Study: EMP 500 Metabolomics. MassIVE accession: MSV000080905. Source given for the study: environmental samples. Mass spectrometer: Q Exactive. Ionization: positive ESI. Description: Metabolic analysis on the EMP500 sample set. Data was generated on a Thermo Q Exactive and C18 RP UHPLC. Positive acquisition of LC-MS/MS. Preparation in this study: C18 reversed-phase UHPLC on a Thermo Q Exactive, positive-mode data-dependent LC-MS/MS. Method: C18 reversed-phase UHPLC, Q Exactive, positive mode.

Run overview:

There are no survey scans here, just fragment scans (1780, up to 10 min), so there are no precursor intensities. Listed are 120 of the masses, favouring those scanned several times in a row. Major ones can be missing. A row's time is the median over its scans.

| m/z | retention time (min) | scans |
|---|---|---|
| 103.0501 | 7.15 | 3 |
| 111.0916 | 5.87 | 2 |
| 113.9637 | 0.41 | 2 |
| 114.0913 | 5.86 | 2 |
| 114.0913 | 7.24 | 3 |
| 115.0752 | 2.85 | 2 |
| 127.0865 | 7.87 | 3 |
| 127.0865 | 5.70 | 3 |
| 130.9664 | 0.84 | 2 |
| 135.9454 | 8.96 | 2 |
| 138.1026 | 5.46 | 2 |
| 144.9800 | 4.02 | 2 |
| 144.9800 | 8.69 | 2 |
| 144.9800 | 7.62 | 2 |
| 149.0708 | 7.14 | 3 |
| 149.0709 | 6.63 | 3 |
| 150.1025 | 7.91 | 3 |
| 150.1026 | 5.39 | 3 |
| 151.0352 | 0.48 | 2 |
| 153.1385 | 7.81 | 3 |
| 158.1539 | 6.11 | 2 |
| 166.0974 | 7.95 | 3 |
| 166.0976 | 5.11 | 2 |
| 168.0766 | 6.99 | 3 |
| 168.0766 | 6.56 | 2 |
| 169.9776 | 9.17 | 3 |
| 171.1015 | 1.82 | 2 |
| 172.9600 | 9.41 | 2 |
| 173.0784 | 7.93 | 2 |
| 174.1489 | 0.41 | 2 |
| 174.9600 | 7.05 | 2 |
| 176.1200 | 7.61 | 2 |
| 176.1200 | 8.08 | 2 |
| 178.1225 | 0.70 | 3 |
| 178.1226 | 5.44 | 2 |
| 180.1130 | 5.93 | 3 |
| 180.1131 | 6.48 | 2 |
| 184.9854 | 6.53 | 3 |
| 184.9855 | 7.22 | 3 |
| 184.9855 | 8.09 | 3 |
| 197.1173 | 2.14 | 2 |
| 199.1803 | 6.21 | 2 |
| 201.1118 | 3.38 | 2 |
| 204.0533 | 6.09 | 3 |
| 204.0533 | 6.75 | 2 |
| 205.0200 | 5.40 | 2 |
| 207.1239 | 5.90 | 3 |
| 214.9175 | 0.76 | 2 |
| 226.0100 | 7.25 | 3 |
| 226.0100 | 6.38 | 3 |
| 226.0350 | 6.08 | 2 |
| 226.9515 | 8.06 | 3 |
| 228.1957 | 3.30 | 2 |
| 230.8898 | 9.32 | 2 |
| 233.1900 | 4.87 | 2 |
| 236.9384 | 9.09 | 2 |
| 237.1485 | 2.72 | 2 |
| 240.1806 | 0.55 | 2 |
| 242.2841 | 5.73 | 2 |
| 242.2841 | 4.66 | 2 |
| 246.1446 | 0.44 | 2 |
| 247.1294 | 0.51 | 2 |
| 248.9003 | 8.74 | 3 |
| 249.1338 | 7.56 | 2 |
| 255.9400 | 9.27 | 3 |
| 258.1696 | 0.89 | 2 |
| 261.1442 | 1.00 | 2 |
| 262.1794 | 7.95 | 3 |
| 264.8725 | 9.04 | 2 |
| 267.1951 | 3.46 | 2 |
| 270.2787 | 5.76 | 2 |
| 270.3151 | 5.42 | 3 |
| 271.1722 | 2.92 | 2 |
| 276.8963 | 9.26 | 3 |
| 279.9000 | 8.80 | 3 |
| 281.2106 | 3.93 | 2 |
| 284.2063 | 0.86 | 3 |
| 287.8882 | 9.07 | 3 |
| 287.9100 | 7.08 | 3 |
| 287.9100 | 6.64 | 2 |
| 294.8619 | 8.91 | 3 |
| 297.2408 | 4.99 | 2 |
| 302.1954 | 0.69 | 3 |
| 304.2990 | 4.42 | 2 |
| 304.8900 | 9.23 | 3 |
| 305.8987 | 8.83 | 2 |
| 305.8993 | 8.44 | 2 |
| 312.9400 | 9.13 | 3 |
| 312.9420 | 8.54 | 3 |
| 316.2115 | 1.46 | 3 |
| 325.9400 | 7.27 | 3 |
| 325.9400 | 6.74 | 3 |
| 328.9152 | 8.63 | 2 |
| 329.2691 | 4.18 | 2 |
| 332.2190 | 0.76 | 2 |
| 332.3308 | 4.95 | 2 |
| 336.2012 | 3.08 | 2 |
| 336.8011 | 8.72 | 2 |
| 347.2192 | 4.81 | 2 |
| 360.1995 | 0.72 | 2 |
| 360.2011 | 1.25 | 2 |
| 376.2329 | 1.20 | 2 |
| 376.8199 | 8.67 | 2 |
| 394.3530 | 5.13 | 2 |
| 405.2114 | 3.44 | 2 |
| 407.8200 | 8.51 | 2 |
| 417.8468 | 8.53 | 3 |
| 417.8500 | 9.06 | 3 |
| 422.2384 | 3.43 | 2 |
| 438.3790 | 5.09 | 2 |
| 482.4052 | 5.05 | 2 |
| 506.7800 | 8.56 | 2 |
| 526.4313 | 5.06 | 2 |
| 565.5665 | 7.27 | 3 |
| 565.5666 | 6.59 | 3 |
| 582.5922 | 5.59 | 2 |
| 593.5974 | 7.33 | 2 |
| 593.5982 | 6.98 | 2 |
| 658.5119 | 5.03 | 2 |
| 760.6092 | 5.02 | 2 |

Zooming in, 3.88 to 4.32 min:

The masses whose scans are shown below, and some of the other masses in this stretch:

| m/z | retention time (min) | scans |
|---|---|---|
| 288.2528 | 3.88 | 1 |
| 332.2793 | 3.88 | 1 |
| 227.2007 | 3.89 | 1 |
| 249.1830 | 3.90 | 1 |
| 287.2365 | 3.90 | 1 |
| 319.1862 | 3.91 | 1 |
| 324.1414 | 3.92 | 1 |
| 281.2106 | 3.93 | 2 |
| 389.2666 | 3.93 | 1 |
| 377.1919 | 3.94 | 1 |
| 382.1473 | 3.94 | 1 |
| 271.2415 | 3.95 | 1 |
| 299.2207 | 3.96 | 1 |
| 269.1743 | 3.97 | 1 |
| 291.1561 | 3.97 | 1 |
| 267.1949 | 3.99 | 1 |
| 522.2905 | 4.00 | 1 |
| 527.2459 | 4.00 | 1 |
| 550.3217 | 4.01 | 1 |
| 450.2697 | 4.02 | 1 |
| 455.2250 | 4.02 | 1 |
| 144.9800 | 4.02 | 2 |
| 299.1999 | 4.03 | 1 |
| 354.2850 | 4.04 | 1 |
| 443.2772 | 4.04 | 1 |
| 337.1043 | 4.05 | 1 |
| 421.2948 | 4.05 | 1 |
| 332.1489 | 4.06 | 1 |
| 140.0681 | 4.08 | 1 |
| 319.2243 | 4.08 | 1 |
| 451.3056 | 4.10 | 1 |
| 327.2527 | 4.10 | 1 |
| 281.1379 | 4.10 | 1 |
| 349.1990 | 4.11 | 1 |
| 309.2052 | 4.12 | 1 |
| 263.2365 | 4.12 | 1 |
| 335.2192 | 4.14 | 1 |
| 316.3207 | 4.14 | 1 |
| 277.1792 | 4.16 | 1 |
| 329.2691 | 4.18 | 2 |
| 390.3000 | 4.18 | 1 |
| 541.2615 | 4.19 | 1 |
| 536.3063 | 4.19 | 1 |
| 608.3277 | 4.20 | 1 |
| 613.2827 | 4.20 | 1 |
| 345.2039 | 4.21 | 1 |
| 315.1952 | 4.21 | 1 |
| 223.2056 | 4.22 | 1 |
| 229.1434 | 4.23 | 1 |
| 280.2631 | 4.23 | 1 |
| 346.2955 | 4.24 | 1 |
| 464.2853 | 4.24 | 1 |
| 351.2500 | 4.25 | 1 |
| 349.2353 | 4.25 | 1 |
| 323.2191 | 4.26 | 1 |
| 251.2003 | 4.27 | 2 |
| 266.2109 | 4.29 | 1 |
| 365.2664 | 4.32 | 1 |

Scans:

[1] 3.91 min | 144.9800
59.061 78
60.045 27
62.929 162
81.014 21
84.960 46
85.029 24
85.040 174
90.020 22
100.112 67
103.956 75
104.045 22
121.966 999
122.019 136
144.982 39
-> No annotation.

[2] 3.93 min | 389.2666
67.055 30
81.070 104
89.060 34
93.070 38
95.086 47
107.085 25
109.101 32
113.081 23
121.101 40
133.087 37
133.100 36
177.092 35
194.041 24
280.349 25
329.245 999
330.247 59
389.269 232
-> Fragments: 329.245 C20H34NaO2+, 95.086 C7H11+, 81.070 C6H9+. Likely formula C22H38O4 ([M+Na]+, ion C22H38NaO4+). Confidence 0.96. Class: Prenol lipids.
Possible structures for C22H38O4 [M+Na]+ (probability): CC(=O)OC1(C)CCC2C(C)(C)CCCC2(C)C1CCC(C)CC(=O)O (0.07); C=CC(C)(O)CCC1C(C)(O)CC(OC(C)=O)C2C(C)(C)CCCC21C (0.05); other (0.88)

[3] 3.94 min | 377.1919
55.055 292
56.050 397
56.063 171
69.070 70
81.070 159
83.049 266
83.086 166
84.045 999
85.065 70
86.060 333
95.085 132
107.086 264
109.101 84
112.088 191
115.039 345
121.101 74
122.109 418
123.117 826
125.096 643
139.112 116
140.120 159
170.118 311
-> Tentative composition C19H30NaO6+. This scan alone may not settle the call. Confidence 0.73.

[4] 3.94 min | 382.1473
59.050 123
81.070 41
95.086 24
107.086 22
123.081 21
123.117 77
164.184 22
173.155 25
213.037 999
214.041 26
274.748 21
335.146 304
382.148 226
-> Candidate ion formulas, none certain: C22H24NO3S+, score 0.52; C16H25NNaO8+, score 0.30. Top candidate: [M+H]+ of C22H23NO3S. If C22H24NO3S+: assigned product ions: 213.037 C13H9OS+, 123.117 C9H15+, 59.050 C3H7O+.

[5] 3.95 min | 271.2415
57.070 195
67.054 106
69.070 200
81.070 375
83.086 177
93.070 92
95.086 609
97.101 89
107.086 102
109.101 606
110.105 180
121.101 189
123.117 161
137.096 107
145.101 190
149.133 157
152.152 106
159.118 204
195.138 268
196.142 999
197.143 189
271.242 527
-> The ion is C20H31+. Another ion of the same compound would help confirm this. Confidence 0.91.

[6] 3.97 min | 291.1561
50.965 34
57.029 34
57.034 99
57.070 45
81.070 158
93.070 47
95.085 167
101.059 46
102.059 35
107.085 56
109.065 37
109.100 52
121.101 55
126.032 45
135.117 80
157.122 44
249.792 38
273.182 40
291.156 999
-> Likely formula C15H24O4 ([M+Na]+, ion C15H24NaO4+). Another ion of the same compound would help confirm this. Confidence 0.80.

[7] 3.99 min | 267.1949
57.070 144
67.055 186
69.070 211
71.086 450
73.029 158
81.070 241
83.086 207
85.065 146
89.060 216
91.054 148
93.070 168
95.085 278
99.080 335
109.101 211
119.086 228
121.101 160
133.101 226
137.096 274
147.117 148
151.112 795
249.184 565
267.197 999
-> Peaks explained: 249.184 C16H25O2+, 151.112 C10H15O+, 71.086 C5H11+. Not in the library, but it fragments like FA 18:3;O offset by -28.0313 = -C2H4. 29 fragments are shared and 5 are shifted. Formula C16H26O3, [M+H]+. The link is tentative.

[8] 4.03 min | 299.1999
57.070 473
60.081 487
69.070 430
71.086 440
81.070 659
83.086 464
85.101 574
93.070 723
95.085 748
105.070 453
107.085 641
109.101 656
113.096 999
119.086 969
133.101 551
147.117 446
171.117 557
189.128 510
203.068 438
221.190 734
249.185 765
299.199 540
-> Fragment formulas: 249.185 C16H25O2+, 119.086 C9H11+, 113.096 C7H13O+, 95.085 C7H11+. Tentative composition C20H27O2+. Confidence 0.77.

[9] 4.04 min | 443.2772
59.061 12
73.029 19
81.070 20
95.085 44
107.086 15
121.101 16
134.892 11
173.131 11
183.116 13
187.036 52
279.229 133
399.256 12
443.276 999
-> Fragments: 279.229 C16H32NaO2+, 187.036 C9H8NaO3+. Likely formula C25H40O5 ([M+Na]+, ion C25H40NaO5+). Confidence 0.84.

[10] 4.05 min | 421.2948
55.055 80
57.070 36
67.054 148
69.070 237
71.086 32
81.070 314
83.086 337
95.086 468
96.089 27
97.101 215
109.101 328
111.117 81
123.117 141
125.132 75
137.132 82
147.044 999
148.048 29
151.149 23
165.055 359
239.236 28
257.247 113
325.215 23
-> Appears at about the same time as scan 9, and the two masses fit one molecule, C25H40O5, as [M+Na]+ there and [M+H]+ here. That would make the ion C25H41O5+.

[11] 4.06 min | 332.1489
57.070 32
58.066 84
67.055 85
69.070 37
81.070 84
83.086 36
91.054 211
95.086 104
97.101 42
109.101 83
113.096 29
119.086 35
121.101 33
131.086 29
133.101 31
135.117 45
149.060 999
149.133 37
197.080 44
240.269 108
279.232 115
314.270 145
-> Assigned ions: 149.060 C9H9O2+, 95.086 C7H11+, 91.054 C7H7+. Likely formula C18H18O5 ([M+NH4]+, ion C18H22NO5+). Confidence 0.89.
Possible structures for C18H18O5 [M+NH4]+ (probability): Diethylene glycol dibenzoate, O=C(OCCOCCOC(=O)c1ccccc1)c1ccccc1 (0.29); 2-phenyl-2-[(2-phenyl-1,3-dioxolan-2-yl)oxy]-1,3-dioxolane, c1ccc(C2(OC3(c4ccccc4)OCCO3)OCCO2)cc1 (0.04); other (0.67)

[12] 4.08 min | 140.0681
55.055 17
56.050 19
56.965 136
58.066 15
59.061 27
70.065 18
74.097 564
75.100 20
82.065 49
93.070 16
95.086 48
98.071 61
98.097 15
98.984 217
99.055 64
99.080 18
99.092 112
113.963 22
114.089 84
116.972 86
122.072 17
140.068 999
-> Tentative composition C5H11NNaO2+. This spectrum alone may not be enough to confirm it.

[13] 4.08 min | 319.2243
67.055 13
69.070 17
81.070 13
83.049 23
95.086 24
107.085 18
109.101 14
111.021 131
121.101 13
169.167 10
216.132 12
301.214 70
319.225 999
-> Assigned product ions: 301.214 C18H30NaO2+, 95.086 C7H11+, 83.049 C5H7O+. Likely formula C18H32O3 ([M+Na]+, ion C18H32NaO3+). Confidence 0.93.

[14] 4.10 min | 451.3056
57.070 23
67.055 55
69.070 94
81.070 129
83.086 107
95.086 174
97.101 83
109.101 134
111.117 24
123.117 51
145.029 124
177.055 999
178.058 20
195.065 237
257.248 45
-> Assigned ions: 195.065 C10H11O4+, 177.055 C10H9O3+, 145.029 C9H5O2+, 109.101 C8H13+, 95.086 C7H11+, 81.070 C6H9+. Likely formula C26H42O6 ([M+H]+, ion C26H43O6+). Confidence 0.98. Class: Fatty Acyls.

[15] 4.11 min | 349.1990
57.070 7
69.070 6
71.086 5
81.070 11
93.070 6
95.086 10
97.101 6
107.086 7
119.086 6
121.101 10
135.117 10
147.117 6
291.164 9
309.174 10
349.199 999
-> The ion is C18H30NaO5+. Another ion of the same compound would help confirm this. Confidence 0.91.

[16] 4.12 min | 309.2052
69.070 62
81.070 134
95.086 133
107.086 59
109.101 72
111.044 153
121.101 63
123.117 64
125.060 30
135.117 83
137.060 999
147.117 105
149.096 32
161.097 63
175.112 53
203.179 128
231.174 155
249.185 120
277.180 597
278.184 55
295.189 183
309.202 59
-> Mass differences fit CH4O to 277.180, C2H4O2 to 249.185. Fragment formulas: 277.180 C17H25O3+, 231.174 C16H23O+, 137.060 C8H9O2+. Likely formula C18H28O4 ([M+H]+, ion C18H29O4+). Confidence 0.79.

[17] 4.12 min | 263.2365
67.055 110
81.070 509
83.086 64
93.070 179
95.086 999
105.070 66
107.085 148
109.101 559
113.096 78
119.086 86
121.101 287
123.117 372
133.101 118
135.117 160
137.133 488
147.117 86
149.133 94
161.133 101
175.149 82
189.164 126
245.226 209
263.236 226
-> Mass differences fit H2O to 245.226. Assigned product ions: 137.133 C10H17+, 123.117 C9H15+, 121.101 C9H13+, 109.101 C8H13+, 95.086 C7H11+, 81.070 C6H9+. The ion is C18H31O+. Confidence 1.00. Class: Fatty Acyls.

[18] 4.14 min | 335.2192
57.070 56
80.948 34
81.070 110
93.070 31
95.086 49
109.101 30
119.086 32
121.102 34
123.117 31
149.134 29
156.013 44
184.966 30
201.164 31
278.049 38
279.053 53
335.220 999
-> Likely formula C18H32O4 ([M+Na]+, ion C18H32NaO4+). This scan alone may not settle the call. Confidence 0.84.

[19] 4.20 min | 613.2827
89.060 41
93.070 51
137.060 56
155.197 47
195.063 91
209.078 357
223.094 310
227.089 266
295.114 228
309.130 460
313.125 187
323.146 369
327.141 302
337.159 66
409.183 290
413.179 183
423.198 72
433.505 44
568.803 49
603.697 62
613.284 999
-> Fragments: 323.146 C15H24NaO6+, 309.130 C14H22NaO6+, 223.094 C10H16NaO4+, 209.078 C9H14NaO4+. Likely formula C28H46O13 ([M+Na]+, ion C28H46NaO13+). Confidence 0.91.

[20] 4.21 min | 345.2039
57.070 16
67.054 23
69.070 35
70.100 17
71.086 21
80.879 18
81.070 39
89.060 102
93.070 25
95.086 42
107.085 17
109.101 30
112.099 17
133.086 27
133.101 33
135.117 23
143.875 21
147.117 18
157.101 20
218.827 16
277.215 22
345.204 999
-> Assigned product ions: 133.101 C10H13+, 95.086 C7H11+, 81.070 C6H9+, 69.070 C5H9+. Likely formula C19H30O4 ([M+Na]+, ion C19H30NaO4+). Confidence 0.91.

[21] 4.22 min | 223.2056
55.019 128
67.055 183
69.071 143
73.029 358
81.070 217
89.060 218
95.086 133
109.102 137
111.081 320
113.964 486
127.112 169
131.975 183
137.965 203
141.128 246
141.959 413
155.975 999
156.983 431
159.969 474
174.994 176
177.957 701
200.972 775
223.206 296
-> Fragments: 141.128 C9H17O+, 111.081 C7H11O+. Likely formula C15H26O ([M+H]+, ion C15H27O+). Some main peaks are unassigned, so the spectrum may be mixed.

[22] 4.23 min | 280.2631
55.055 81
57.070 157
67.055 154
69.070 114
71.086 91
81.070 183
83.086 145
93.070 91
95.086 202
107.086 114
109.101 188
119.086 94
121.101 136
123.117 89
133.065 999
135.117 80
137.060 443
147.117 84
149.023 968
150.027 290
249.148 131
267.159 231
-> The ion is C18H34NO+. This scan alone may not settle the call.

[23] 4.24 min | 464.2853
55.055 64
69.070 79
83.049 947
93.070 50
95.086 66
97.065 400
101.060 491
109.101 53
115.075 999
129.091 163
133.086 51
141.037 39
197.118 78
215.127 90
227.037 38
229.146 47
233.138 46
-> Assigned product ions: 115.075 C6H11O2+, 101.060 C5H9O2+, 97.065 C6H9O+, 83.049 C5H7O+. Tentatively CCCCC(O)CC(=O)OC(CCC)CC(=O)OC(CC)CC(=O)OC(C)CC(=O)O or a related isomer (C22H38O9, [M+NH4]+). Confidence 0.50.

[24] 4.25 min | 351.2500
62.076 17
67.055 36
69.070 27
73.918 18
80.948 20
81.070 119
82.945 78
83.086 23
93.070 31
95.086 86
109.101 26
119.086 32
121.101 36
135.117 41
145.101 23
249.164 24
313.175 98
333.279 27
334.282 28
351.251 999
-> Likely formula C19H36O4 ([M+Na]+, ion C19H36NaO4+). Another ion of the same compound would help confirm this. Confidence 0.76.

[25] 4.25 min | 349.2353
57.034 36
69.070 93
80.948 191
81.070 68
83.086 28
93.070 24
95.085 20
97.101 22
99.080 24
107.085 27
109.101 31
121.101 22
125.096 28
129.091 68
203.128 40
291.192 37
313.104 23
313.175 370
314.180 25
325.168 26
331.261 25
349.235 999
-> Tentative composition C19H34NaO4+. This scan alone may not settle the call.

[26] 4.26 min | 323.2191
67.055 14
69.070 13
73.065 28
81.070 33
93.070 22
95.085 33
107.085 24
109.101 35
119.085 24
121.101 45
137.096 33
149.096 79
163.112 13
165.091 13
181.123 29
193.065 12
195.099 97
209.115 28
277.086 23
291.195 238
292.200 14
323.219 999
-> Likely formula C17H32O4 ([M+Na]+, ion C17H32NaO4+). Another ion of the same compound would help confirm this. Confidence 0.86.

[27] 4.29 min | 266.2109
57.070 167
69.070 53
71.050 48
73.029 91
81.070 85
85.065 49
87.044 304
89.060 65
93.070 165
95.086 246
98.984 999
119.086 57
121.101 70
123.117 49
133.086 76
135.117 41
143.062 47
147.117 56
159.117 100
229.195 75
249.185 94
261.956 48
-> Small ions: 95.086 C7H11+, 93.070 C7H9+, 87.044 C4H7O2+, 73.029 C3H5O2+, 57.070 C4H9+.

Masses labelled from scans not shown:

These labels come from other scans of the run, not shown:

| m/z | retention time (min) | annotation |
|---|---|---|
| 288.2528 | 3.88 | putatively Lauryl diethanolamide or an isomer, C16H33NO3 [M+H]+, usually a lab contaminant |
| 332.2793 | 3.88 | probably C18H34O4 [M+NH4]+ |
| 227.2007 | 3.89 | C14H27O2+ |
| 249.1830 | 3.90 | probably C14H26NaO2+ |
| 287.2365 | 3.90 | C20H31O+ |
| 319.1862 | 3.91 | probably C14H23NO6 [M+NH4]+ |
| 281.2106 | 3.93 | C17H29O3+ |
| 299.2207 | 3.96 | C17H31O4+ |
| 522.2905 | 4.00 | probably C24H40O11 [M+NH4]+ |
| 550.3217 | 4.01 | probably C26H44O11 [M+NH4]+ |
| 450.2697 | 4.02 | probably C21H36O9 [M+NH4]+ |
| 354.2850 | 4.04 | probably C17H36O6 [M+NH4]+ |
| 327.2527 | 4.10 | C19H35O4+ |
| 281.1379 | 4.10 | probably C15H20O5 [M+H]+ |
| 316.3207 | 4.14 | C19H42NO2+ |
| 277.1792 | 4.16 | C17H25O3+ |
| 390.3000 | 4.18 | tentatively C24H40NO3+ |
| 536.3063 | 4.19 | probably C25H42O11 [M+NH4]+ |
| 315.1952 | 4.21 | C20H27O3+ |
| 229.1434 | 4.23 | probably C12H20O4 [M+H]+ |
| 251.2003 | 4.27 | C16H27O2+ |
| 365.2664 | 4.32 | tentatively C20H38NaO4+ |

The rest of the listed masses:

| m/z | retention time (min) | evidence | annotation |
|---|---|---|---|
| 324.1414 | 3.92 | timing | probably [M+Na]+ of the molecule that gives 319.1862 (C14H23NO6) |
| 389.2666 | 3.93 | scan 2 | probably C22H38O4 [M+Na]+ |
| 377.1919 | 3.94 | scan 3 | tentatively C19H30NaO6+ |
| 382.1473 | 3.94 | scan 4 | not assigned |
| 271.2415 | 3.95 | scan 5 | probably C20H31+ |
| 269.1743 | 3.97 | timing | probably [M+H]+ of the molecule that gives 291.1561 (C15H24O4) |
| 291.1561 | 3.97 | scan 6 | probably C15H24O4 [M+Na]+ |
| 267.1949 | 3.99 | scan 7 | probably C16H26O3 [M+H]+ |
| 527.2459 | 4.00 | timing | probably [M+Na]+ of the molecule that gives 522.2905 (C24H40O11) |
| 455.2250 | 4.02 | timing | probably [M+Na]+ of the molecule that gives 450.2697 (C21H36O9) |
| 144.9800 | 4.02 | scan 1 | not assigned |
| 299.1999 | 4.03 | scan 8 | tentatively C20H27O2+ |
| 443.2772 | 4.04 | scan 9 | probably C25H40O5 [M+Na]+ |
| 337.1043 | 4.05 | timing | probably [M+Na]+ of the molecule that gives 332.1489 (C18H18O5) |
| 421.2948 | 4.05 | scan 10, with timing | probably [M+H]+ of the molecule that gives 443.2772 (C25H40O5) |
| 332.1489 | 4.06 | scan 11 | probably C18H18O5 [M+NH4]+ |
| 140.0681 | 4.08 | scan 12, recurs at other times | tentatively C5H11NNaO2+ (perhaps background, or a peak's tail) |
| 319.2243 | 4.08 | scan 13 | probably C18H32O3 [M+Na]+ |
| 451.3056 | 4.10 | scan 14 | probably C26H42O6 [M+H]+ |
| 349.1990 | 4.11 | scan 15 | probably C18H30NaO5+ |
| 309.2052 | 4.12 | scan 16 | probably C18H28O4 [M+H]+ |
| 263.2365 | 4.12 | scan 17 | C18H31O+ |
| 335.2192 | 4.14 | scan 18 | probably C18H32O4 [M+Na]+ |
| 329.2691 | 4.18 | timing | probably [M+H]+ of the molecule that gives 351.2500 (C19H36O4) |
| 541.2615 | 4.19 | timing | probably [M+Na]+ of the molecule that gives 536.3063 (C25H42O11) |
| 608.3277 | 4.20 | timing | probably [M+NH4]+ of the molecule that gives 613.2827 (C28H46O13) |
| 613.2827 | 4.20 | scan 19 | probably C28H46O13 [M+Na]+ |
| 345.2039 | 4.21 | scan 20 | probably C19H30O4 [M+Na]+ |
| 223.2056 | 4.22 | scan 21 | probably C15H26O [M+H]+ (the spectrum may be mixed) |
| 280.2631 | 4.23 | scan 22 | probably C18H34NO+ |
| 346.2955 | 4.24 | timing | probably [M+NH4]+ of the molecule that gives 351.2500 (C19H36O4) |
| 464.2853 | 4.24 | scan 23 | tentatively CCCCC(O)CC(=O)OC(CCC)CC(=O)OC(CC)CC(=O)OC(C)CC(=O)O or an isomer, C22H38O9 [M+NH4]+ |
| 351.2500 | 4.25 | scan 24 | probably C19H36O4 [M+Na]+ |
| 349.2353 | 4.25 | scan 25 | tentatively C19H34NaO4+ |
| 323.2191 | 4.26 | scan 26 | probably C17H32O4 [M+Na]+ |
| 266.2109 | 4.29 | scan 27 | not assigned |

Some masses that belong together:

- At 3.91 min, 2 masses probably come from one molecule, C14H23NO6: 319.1862 [M+NH4]+ and 324.1414 [M+Na]+.
- At 3.97 min, 2 masses probably come from one molecule, C15H24O4: 291.1561 [M+Na]+ and 269.1743 [M+H]+.
- At 4.00 min, 2 masses probably come from one molecule, C24H40O11: 522.2905 [M+NH4]+ and 527.2459 [M+Na]+.
- At 4.02 min, 2 masses probably come from one molecule, C21H36O9: 450.2697 [M+NH4]+ and 455.2250 [M+Na]+.
- At 4.04 min, 2 masses probably come from one molecule, C25H40O5: 443.2772 [M+Na]+ and 421.2948 [M+H]+.
- At 4.06 min, 2 masses probably come from one molecule, C18H18O5: 332.1489 [M+NH4]+ and 337.1043 [M+Na]+.
- At 4.19 min, 2 masses probably come from one molecule, C25H42O11: 536.3063 [M+NH4]+ and 541.2615 [M+Na]+.
- At 4.20 min, 2 masses probably come from one molecule, C28H46O13: 613.2827 [M+Na]+ and 608.3277 [M+NH4]+.
- At 4.25 min, 3 masses probably come from one molecule, C19H36O4: 351.2500 [M+Na]+, 329.2691 [M+H]+ and 346.2955 [M+NH4]+.